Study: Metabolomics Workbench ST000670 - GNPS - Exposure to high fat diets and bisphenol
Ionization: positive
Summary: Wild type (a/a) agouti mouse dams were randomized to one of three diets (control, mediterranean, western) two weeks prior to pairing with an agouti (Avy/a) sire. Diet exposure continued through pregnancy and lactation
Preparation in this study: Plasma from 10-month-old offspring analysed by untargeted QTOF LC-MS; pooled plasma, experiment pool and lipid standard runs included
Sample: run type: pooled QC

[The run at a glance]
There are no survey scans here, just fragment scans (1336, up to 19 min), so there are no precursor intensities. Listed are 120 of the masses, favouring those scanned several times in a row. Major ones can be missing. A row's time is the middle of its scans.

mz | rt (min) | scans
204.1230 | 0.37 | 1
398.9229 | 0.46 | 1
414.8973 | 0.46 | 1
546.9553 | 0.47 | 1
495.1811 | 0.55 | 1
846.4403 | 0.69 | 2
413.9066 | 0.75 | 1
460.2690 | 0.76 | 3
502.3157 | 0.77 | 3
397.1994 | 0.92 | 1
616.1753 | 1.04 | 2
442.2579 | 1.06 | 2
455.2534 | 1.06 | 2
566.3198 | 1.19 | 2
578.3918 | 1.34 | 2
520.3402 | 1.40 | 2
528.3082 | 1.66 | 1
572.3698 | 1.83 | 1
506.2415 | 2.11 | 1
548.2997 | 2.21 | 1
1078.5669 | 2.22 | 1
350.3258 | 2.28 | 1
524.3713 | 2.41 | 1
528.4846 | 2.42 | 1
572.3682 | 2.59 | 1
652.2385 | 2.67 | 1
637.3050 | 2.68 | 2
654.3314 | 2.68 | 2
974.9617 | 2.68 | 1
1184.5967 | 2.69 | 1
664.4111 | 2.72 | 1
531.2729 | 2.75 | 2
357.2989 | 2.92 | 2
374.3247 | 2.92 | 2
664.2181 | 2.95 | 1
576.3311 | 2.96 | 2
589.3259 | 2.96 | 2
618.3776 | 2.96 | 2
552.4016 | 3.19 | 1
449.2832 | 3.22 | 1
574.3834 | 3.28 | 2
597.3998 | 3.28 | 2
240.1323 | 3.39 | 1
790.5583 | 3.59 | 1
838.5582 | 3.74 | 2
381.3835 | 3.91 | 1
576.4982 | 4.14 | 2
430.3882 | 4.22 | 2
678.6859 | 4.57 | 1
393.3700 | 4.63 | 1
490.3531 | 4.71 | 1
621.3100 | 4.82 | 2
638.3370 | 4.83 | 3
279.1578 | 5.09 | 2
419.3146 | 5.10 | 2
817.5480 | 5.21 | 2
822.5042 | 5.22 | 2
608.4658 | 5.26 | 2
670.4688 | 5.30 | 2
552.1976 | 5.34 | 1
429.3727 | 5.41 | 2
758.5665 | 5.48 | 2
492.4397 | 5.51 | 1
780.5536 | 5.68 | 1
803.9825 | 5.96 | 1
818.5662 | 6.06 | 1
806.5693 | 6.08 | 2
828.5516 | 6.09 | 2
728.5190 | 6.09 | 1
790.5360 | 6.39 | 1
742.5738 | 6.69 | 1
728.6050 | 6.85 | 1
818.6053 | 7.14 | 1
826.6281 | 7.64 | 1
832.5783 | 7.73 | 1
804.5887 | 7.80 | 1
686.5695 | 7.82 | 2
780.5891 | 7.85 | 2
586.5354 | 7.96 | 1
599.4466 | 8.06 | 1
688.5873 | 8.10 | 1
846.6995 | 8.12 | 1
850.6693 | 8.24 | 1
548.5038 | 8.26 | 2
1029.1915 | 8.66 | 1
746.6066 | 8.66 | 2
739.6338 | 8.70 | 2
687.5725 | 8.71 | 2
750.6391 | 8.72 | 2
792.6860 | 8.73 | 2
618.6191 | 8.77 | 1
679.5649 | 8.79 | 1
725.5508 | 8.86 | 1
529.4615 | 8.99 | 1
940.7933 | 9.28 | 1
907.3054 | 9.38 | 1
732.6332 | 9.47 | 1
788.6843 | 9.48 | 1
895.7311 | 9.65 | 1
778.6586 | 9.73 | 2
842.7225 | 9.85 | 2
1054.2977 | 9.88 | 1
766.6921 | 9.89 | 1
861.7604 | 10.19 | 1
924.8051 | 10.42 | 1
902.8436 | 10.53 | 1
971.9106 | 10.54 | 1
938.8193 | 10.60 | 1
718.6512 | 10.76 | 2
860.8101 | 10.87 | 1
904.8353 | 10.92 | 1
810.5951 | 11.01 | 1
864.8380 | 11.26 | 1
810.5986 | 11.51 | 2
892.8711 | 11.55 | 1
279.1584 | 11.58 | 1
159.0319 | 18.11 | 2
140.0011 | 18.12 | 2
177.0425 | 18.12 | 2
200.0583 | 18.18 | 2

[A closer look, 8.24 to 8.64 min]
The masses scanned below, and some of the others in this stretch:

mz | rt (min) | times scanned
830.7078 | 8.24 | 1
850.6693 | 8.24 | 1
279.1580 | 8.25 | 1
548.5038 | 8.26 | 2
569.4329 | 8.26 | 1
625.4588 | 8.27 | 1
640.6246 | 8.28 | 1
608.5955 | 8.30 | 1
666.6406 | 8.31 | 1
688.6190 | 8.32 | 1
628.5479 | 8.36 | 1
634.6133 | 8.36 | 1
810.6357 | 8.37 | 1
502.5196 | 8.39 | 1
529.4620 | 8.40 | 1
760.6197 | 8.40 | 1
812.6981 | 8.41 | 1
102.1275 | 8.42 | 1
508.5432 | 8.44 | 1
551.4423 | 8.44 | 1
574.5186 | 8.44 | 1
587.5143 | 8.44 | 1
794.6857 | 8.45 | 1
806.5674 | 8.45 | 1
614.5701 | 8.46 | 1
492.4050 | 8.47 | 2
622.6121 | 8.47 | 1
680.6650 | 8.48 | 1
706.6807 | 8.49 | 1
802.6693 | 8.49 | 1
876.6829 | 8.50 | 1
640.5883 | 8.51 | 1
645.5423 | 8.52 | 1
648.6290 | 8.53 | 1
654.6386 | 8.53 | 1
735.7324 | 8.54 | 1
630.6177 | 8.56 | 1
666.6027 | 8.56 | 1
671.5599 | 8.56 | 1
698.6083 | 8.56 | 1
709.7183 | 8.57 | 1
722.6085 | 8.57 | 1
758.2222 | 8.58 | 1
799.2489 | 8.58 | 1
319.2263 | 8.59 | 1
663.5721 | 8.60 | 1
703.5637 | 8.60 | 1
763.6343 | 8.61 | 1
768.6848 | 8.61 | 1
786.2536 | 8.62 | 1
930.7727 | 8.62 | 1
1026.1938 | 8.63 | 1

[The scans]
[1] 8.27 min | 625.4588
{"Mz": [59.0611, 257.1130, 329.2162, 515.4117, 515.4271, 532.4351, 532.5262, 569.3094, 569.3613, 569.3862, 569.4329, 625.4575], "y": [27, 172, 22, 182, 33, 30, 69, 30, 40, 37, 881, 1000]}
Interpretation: Tentative formulas, best first: C38H61N2O5+ 0.10. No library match.

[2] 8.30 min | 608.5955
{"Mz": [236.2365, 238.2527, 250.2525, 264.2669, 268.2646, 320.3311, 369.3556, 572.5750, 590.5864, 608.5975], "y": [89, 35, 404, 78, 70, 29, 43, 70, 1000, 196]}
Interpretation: C39H78NO3+; most likely C39H77NO3 as [M+H]+. No structure assigned. Class: Sphingolipids.
Peaks: 236.2365 = C16H30N+; 250.2525 = C17H32N+; 264.2669 = C18H34N+; 268.2646 = C17H34NO+; 572.5750 = C39H74NO+ (2 H2O lost); 590.5864 = C39H76NO2+ (H2O lost); 608.5975 = precursor

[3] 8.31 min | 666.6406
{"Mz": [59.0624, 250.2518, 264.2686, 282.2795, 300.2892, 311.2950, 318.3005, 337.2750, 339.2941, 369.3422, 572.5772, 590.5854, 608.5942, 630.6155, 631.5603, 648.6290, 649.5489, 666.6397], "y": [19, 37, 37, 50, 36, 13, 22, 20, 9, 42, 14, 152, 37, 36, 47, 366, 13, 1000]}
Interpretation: Ion formula C42H84NO4+; adduct and structure open. Class: Sphingolipids.
Peaks: 250.2518 = C17H32N+; 264.2686 = C18H34N+; 282.2795 = C18H36NO+; 300.2892 = C18H38NO2+; 318.3005 = C18H40NO3+; 337.2750 = C21H37O3+; 590.5854 = C39H76NO2+ (C3H8O2 lost); 608.5942 = C39H78NO3+ (C3H6O lost); 630.6155 = C42H80NO2+ (2 H2O lost); 648.6290 = C42H82NO3+ (H2O lost); 666.6397 = precursor

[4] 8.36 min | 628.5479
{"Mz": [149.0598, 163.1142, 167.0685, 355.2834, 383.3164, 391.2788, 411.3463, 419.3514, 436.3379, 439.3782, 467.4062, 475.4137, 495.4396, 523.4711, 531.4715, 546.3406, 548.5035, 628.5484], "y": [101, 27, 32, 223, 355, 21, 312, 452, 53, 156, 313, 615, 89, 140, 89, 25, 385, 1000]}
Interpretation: Best ion formula, uncertain: C37H74NO6+.
Peaks: 149.0598 = C9H9O2+; 355.2834 = C21H39O4+; 383.3164 = C23H43O4+; 411.3463 = C25H47O4+; 439.3782 = C27H51O4+; 467.4062 = C29H55O4+; 495.4396 = C31H59O4+; 523.4711 = C33H63O4+; 548.5035 = C35H66NO3+; 628.5484 = precursor

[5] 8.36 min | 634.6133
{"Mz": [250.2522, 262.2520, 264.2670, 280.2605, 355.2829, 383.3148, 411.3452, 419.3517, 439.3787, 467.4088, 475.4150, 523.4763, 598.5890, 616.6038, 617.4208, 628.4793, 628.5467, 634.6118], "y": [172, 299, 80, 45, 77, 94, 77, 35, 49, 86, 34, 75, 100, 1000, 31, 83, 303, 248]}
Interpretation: C41H80NO3+; most likely C41H79NO3 as [M+H]+. No structure assigned.
Peaks: 250.2522 = C17H32N+; 262.2520 = C18H32N+; 264.2670 = C18H34N+; 598.5890 = C41H76NO+ (2 H2O lost); 616.6038 = C41H78NO2+ (H2O lost); 634.6118 = precursor

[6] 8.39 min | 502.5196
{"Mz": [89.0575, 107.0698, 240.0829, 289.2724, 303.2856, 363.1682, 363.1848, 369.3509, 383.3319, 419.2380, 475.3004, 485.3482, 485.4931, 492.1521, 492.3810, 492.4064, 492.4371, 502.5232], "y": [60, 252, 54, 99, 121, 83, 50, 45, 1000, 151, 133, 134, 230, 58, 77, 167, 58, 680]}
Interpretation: Neutral losses: NH3 to 485.4931. Small ions: 107.0698 C4H11O3+. Formula: undetermined. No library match.

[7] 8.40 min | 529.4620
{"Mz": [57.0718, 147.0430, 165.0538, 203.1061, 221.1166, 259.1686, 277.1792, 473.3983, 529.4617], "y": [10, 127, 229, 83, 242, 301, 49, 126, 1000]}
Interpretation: [M+H]+ of C35H60O3; a weak lead is CCCCCCCCCCCCCCCCCCOC(=O)C=Cc1cc(C(C)(C)C)c(O)c(C(C)(C)C)c1 or something close to it.
Peaks: 147.0430 = C9H7O2+; 165.0538 = C9H9O3+; 203.1061 = C13H15O2+; 221.1166 = C13H17O3+; 259.1686 = C17H23O2+; 277.1792 = C17H25O3+; 473.3983 = C31H53O3+ (C4H8 lost); 529.4617 = precursor

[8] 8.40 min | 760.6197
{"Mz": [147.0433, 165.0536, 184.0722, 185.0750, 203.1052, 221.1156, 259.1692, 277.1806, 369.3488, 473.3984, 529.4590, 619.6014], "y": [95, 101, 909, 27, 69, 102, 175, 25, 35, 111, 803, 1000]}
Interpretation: Best ion formula, uncertain: C43H87NO7P+.
Peaks: 147.0433 = C9H7O2+; 165.0536 = C9H9O3+; 184.0722 = C5H15NO4P+; 203.1052 = C13H15O2+; 221.1156 = C13H17O3+; 259.1692 = C17H23O2+; 619.6014 = C41H79O3+

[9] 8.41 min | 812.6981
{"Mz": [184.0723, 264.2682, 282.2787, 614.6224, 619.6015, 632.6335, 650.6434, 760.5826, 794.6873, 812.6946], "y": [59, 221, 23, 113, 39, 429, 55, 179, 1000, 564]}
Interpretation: C48H94NO8+; most likely C48H93NO8 as [M+H]+. No structure assigned. Class: Sphingolipids.
Peaks: 264.2682 = C18H34N+; 614.6224 = C42H80NO+; 632.6335 = C42H82NO2+; 650.6434 = C42H84NO3+; 794.6873 = C48H92NO7+ (H2O lost); 812.6946 = precursor

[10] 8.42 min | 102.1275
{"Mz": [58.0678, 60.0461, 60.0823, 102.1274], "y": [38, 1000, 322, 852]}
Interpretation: Best ion formula, uncertain: C6H16N+. Some main peaks are unassigned, so the spectrum may be mixed.

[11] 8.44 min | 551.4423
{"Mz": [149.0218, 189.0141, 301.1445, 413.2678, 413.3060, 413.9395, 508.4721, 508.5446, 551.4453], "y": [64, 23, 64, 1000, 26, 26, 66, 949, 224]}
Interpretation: Comes out with scan 7, and together they fit one molecule, C35H60O3, as [M+H]+ there and [M+Na]+ here. So this ion is probably C35H60NaO3+.

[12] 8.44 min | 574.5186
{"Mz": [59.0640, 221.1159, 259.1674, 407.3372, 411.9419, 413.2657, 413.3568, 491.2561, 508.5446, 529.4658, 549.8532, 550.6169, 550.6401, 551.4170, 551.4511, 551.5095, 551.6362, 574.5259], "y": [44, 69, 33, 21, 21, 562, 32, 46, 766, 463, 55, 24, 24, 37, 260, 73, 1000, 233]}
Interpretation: Ion formula C37H68NO3+; adduct and structure open. This scan alone may not settle the call. Some main peaks are unassigned, so the spectrum may be mixed.

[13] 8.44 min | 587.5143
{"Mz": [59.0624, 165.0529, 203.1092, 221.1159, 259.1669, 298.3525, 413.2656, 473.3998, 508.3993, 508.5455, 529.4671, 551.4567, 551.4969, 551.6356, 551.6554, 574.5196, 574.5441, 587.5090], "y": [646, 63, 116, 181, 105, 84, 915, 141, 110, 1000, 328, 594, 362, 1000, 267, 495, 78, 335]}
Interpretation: Best ion formula, uncertain: C37H67N2O3+. Another ion of the same compound would help confirm this. Some main peaks are unassigned, so the spectrum may be mixed.

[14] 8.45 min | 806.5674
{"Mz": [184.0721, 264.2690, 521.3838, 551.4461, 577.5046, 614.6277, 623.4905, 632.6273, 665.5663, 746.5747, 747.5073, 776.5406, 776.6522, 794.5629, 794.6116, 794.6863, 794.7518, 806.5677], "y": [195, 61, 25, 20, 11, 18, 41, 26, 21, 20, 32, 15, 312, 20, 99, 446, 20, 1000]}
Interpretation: Ion formula C46H81NO8P+; adduct and structure open.

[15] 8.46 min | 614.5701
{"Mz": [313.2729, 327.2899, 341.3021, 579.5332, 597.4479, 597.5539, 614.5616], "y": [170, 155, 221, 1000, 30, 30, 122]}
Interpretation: [M+NH4]+ of DG 34:0, C37H72O5 (rule-based lipid annotation).
Peaks: 313.2729 = C19H37O3+; 327.2899 = C20H39O3+; 341.3021 = C21H41O3+; 579.5332 = C37H71O4+ (H2O + NH3 lost)

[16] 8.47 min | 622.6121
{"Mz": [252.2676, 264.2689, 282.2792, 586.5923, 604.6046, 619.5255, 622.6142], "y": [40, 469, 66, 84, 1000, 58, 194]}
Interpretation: Cer 18:1;O2/22:0, C40H79NO3, [M+H]+; ceramide by its class-specific fragments.
Peaks: 264.2689 = C18H34N+; 282.2792 = C18H36NO+; 586.5923 = C40H76NO+ (2 H2O lost); 604.6046 = C40H78NO2+ (H2O lost); 622.6142 = precursor

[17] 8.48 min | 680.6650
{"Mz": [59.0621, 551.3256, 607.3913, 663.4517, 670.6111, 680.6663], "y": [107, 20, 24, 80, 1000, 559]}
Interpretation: Likely inorganic or metal-containing ion. This scan alone may not settle the call.

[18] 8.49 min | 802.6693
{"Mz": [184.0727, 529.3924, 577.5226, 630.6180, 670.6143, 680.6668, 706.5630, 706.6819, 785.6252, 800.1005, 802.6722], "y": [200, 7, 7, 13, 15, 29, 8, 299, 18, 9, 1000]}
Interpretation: ether phosphatidylcholine; PC O-38:1; C46H92NO7P; [M+H]+. Sum composition; the individual chains are not resolved.
Peaks: 184.0727 = C5H15NO4P+; 630.6180 = C42H80NO2+; 670.6143 = C44H80NO3+; 802.6722 = precursor

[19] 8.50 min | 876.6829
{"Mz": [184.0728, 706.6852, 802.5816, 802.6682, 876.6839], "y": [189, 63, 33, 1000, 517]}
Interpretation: Best ion formula, uncertain: C52H95NO7P+.

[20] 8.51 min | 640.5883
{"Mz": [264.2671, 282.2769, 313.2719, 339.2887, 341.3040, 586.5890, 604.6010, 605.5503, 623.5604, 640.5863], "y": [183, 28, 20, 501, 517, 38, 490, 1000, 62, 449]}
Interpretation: [M+NH4]+ of DG 18:0_18:1, C39H74O5 (rule-based lipid annotation).
Peaks: 264.2671 = C18H34N+; 339.2887 = C21H39O3+; 341.3040 = C21H41O3+; 605.5503 = C39H73O4+ (H2O + NH3 lost); 623.5604 = C39H75O5+ (NH3 lost); 640.5863 = precursor

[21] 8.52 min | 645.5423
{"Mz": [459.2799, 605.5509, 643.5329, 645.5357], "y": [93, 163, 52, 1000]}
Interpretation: Comes out with scan 20, and together they fit one molecule, C39H74O5, as [M+NH4]+ there and [M+Na]+ here. That would make the ion C39H74NaO5+.

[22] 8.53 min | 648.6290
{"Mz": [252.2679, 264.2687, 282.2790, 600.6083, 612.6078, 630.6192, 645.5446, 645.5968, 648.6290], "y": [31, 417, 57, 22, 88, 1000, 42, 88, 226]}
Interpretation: ceramide; Cer 18:1;O2/24:1; C42H81NO3; [M+H]+.
Peaks: 264.2687 = C18H34N+; 282.2790 = C18H36NO+; 612.6078 = C42H78NO+ (2 H2O lost); 630.6192 = C42H80NO2+ (H2O lost); 648.6290 = precursor

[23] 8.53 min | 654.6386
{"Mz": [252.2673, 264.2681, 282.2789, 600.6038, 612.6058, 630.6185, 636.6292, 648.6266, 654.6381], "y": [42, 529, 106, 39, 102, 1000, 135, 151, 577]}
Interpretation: Best ion formula, uncertain: C41H84NO4+.

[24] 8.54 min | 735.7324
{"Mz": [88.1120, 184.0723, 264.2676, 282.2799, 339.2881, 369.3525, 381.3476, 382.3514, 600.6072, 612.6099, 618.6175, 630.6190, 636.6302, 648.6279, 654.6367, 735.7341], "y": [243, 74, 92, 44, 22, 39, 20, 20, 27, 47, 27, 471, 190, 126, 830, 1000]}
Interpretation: Small ions: 88.1120 C5H14N+. Tentative formulas, best first: C47H95N2O3+ 0.16. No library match.

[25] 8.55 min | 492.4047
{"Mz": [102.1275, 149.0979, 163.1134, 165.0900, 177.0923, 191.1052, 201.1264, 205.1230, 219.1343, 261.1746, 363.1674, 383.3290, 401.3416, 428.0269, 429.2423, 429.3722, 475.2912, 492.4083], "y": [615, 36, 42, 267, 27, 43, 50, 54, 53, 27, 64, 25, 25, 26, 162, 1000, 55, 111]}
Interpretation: Ion formula C30H54NO4+; adduct and structure open.
Peaks: 165.0900 = C10H13O2+; 191.1052 = C12H15O2+; 201.1264 = C14H17O+; 205.1230 = C13H17O2+; 429.3722 = C29H49O2+ (CH5NO2 lost); 492.4083 = precursor

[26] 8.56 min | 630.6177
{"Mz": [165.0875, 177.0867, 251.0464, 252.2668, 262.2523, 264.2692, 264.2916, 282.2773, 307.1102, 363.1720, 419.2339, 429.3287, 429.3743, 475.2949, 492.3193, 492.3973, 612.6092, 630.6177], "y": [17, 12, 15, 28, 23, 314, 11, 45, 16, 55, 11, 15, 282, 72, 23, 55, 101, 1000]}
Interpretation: Ion formula C42H80NO2+; adduct and structure open.

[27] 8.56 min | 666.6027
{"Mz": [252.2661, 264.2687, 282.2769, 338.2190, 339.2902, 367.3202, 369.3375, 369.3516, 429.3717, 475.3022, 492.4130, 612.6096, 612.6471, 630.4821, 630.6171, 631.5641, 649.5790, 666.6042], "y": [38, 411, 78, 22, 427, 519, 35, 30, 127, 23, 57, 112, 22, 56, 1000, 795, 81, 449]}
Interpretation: Ion formula C41H80NO5+; adduct and structure open. Class: Glycerolipids.
Peaks: 264.2687 = C18H34N+; 282.2769 = C18H36NO+; 339.2902 = C21H39O3+; 367.3202 = C23H43O3+; 631.5641 = C41H75O4+ (H2O + NH3 lost); 649.5790 = C41H77O5+ (NH3 lost); 666.6042 = precursor

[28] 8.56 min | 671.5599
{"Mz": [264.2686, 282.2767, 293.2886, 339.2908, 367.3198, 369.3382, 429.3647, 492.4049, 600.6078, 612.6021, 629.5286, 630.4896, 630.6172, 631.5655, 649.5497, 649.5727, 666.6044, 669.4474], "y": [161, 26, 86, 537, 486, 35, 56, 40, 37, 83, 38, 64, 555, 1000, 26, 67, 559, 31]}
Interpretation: Best ion formula, uncertain: C41H76NaO5+.
Peaks: 339.2908 = C21H39O3+

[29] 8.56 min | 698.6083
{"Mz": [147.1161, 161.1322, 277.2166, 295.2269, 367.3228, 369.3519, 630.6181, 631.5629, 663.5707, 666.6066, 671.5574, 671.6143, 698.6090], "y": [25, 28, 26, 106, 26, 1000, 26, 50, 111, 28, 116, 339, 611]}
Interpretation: C45H80NO4+; most likely C45H76O4 as [M+NH4]+. No structure assigned.
Peaks: 295.2269 = C18H31O3+; 369.3519 = C27H45+; 631.5629 = C41H75O4+ (C4H5N lost); 663.5707 = C45H75O3+ (H2O + NH3 lost); 698.6090 = precursor

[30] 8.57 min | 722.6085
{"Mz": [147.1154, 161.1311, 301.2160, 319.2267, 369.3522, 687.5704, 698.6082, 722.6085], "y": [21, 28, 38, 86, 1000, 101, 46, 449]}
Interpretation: [M+NH4]+ of CE 20:4;O2, C47H76O4.
Peaks: 319.2267 = C20H31O3+; 369.3522 = C27H45+; 687.5704 = C47H75O3+ (H2O + NH3 lost); 722.6085 = precursor

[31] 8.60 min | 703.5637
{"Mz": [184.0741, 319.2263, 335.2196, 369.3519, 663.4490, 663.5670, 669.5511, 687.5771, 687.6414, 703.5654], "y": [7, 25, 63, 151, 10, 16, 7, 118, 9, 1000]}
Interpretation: Appears at about the same time as scan 29, and the two masses fit one molecule, C45H76O4, as [M+NH4]+ there and [M+Na]+ here. Tentatively the lipid CE 18:2;O2 (C45H76O4, [M+Na]+).
Peaks: 369.3519 = C27H45+; 703.5654 = precursor

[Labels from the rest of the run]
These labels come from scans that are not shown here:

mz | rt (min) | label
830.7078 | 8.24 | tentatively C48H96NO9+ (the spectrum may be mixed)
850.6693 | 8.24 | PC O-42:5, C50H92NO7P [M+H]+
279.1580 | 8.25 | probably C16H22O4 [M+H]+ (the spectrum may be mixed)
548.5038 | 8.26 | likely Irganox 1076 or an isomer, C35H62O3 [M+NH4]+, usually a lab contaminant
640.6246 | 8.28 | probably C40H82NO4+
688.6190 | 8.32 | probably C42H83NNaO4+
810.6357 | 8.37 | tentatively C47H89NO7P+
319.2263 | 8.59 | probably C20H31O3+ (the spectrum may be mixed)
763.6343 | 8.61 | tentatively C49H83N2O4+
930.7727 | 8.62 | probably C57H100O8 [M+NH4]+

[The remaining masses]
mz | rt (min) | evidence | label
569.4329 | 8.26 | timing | probably [M+K]+ of the molecule that gives 548.5038 (likely Irganox 1076 or an isomer), usually a lab contaminant
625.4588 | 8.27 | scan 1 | unknown
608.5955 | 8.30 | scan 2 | probably C39H77NO3 [M+H]+
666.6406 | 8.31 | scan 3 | C42H84NO4+
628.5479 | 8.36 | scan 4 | tentatively C37H74NO6+
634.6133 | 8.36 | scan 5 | probably C41H79NO3 [M+H]+
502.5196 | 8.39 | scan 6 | unknown
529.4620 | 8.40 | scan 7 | tentatively CCCCCCCCCCCCCCCCCCOC(=O)C=Cc1cc(C(C)(C)C)c(O)c(C(C)(C)C)c1 or an isomer, C35H60O3 [M+H]+, usually a lab contaminant
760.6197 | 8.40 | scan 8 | tentatively C43H87NO7P+
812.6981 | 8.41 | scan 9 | probably C48H93NO8 [M+H]+
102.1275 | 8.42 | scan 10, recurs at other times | tentatively C6H16N+ (the spectrum may be mixed) (perhaps background, or a peak's tail)
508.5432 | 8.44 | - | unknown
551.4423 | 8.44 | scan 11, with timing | probably [M+Na]+ of the molecule that gives 529.4620 (C35H60O3), usually a lab contaminant
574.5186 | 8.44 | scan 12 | probably C37H68NO3+ (the spectrum may be mixed)
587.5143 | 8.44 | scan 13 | tentatively C37H67N2O3+ (the spectrum may be mixed)
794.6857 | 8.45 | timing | probably [M+H-H2O]+ of the molecule that gives 812.6981 (C48H93NO8)
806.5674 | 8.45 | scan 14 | probably C46H81NO8P+
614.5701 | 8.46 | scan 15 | DG 34:0, C37H72O5 [M+NH4]+
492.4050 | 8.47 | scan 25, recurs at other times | C30H54NO4+ (perhaps background, or a peak's tail)
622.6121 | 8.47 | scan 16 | Cer 18:1;O2/22:0, C40H79NO3 [M+H]+
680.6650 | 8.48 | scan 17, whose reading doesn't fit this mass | unknown
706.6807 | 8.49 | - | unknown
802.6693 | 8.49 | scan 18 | PC O-38:1, C46H92NO7P [M+H]+
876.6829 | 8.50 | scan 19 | tentatively C52H95NO7P+
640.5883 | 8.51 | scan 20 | DG 18:0_18:1, C39H74O5 [M+NH4]+
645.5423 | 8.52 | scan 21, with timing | probably [M+Na]+ of the molecule that gives 640.5883 (DG 18:0_18:1)
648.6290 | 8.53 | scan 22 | Cer 18:1;O2/24:1, C42H81NO3 [M+H]+
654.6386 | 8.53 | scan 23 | tentatively C41H84NO4+
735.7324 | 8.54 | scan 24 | unknown
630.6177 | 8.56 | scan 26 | probably C42H80NO2+
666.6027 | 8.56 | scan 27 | C41H80NO5+
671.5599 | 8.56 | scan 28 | tentatively C41H76NaO5+
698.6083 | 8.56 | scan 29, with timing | probably [M+NH4]+ of the molecule that gives 703.5637 (tentatively CE 18:2;O2)
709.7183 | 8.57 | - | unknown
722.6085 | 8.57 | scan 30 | CE 20:4;O2, C47H76O4 [M+NH4]+
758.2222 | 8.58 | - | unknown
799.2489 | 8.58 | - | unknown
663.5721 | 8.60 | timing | probably [M+H-H2O]+ of the molecule that gives 703.5637 (tentatively CE 18:2;O2)
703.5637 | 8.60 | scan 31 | tentatively CE 18:2;O2, C45H76O4 [M+Na]+
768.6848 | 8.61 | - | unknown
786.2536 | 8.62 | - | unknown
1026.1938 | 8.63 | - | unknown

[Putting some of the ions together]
- At 8.26 min, 2 masses probably come from one molecule, likely Irganox 1076 or an isomer (C35H62O3), usually a lab contaminant: 548.5038 [M+NH4]+ and 569.4329 [M+K]+.
- At 8.40 min, 2 masses probably come from one molecule, tentatively CCCCCCCCCCCCCCCCCCOC(=O)C=Cc1cc(C(C)(C)C)c(O)c(C(C)(C)C)c1 or an isomer (C35H60O3), usually a lab contaminant: 529.4620 [M+H]+ and 551.4423 [M+Na]+.
- At 8.41 min, 2 masses probably come from one molecule, C48H93NO8: 812.6981 [M+H]+ and 794.6857 [M+H-H2O]+.
- At 8.51 min, 2 masses probably come from one molecule, DG 18:0_18:1 (C39H74O5): 640.5883 [M+NH4]+ and 645.5423 [M+Na]+.
- At 8.60 min, 3 masses probably come from one molecule, tentatively CE 18:2;O2 (C45H76O4): 703.5637 [M+Na]+, 698.6083 [M+NH4]+ and 663.5721 [M+H-H2O]+.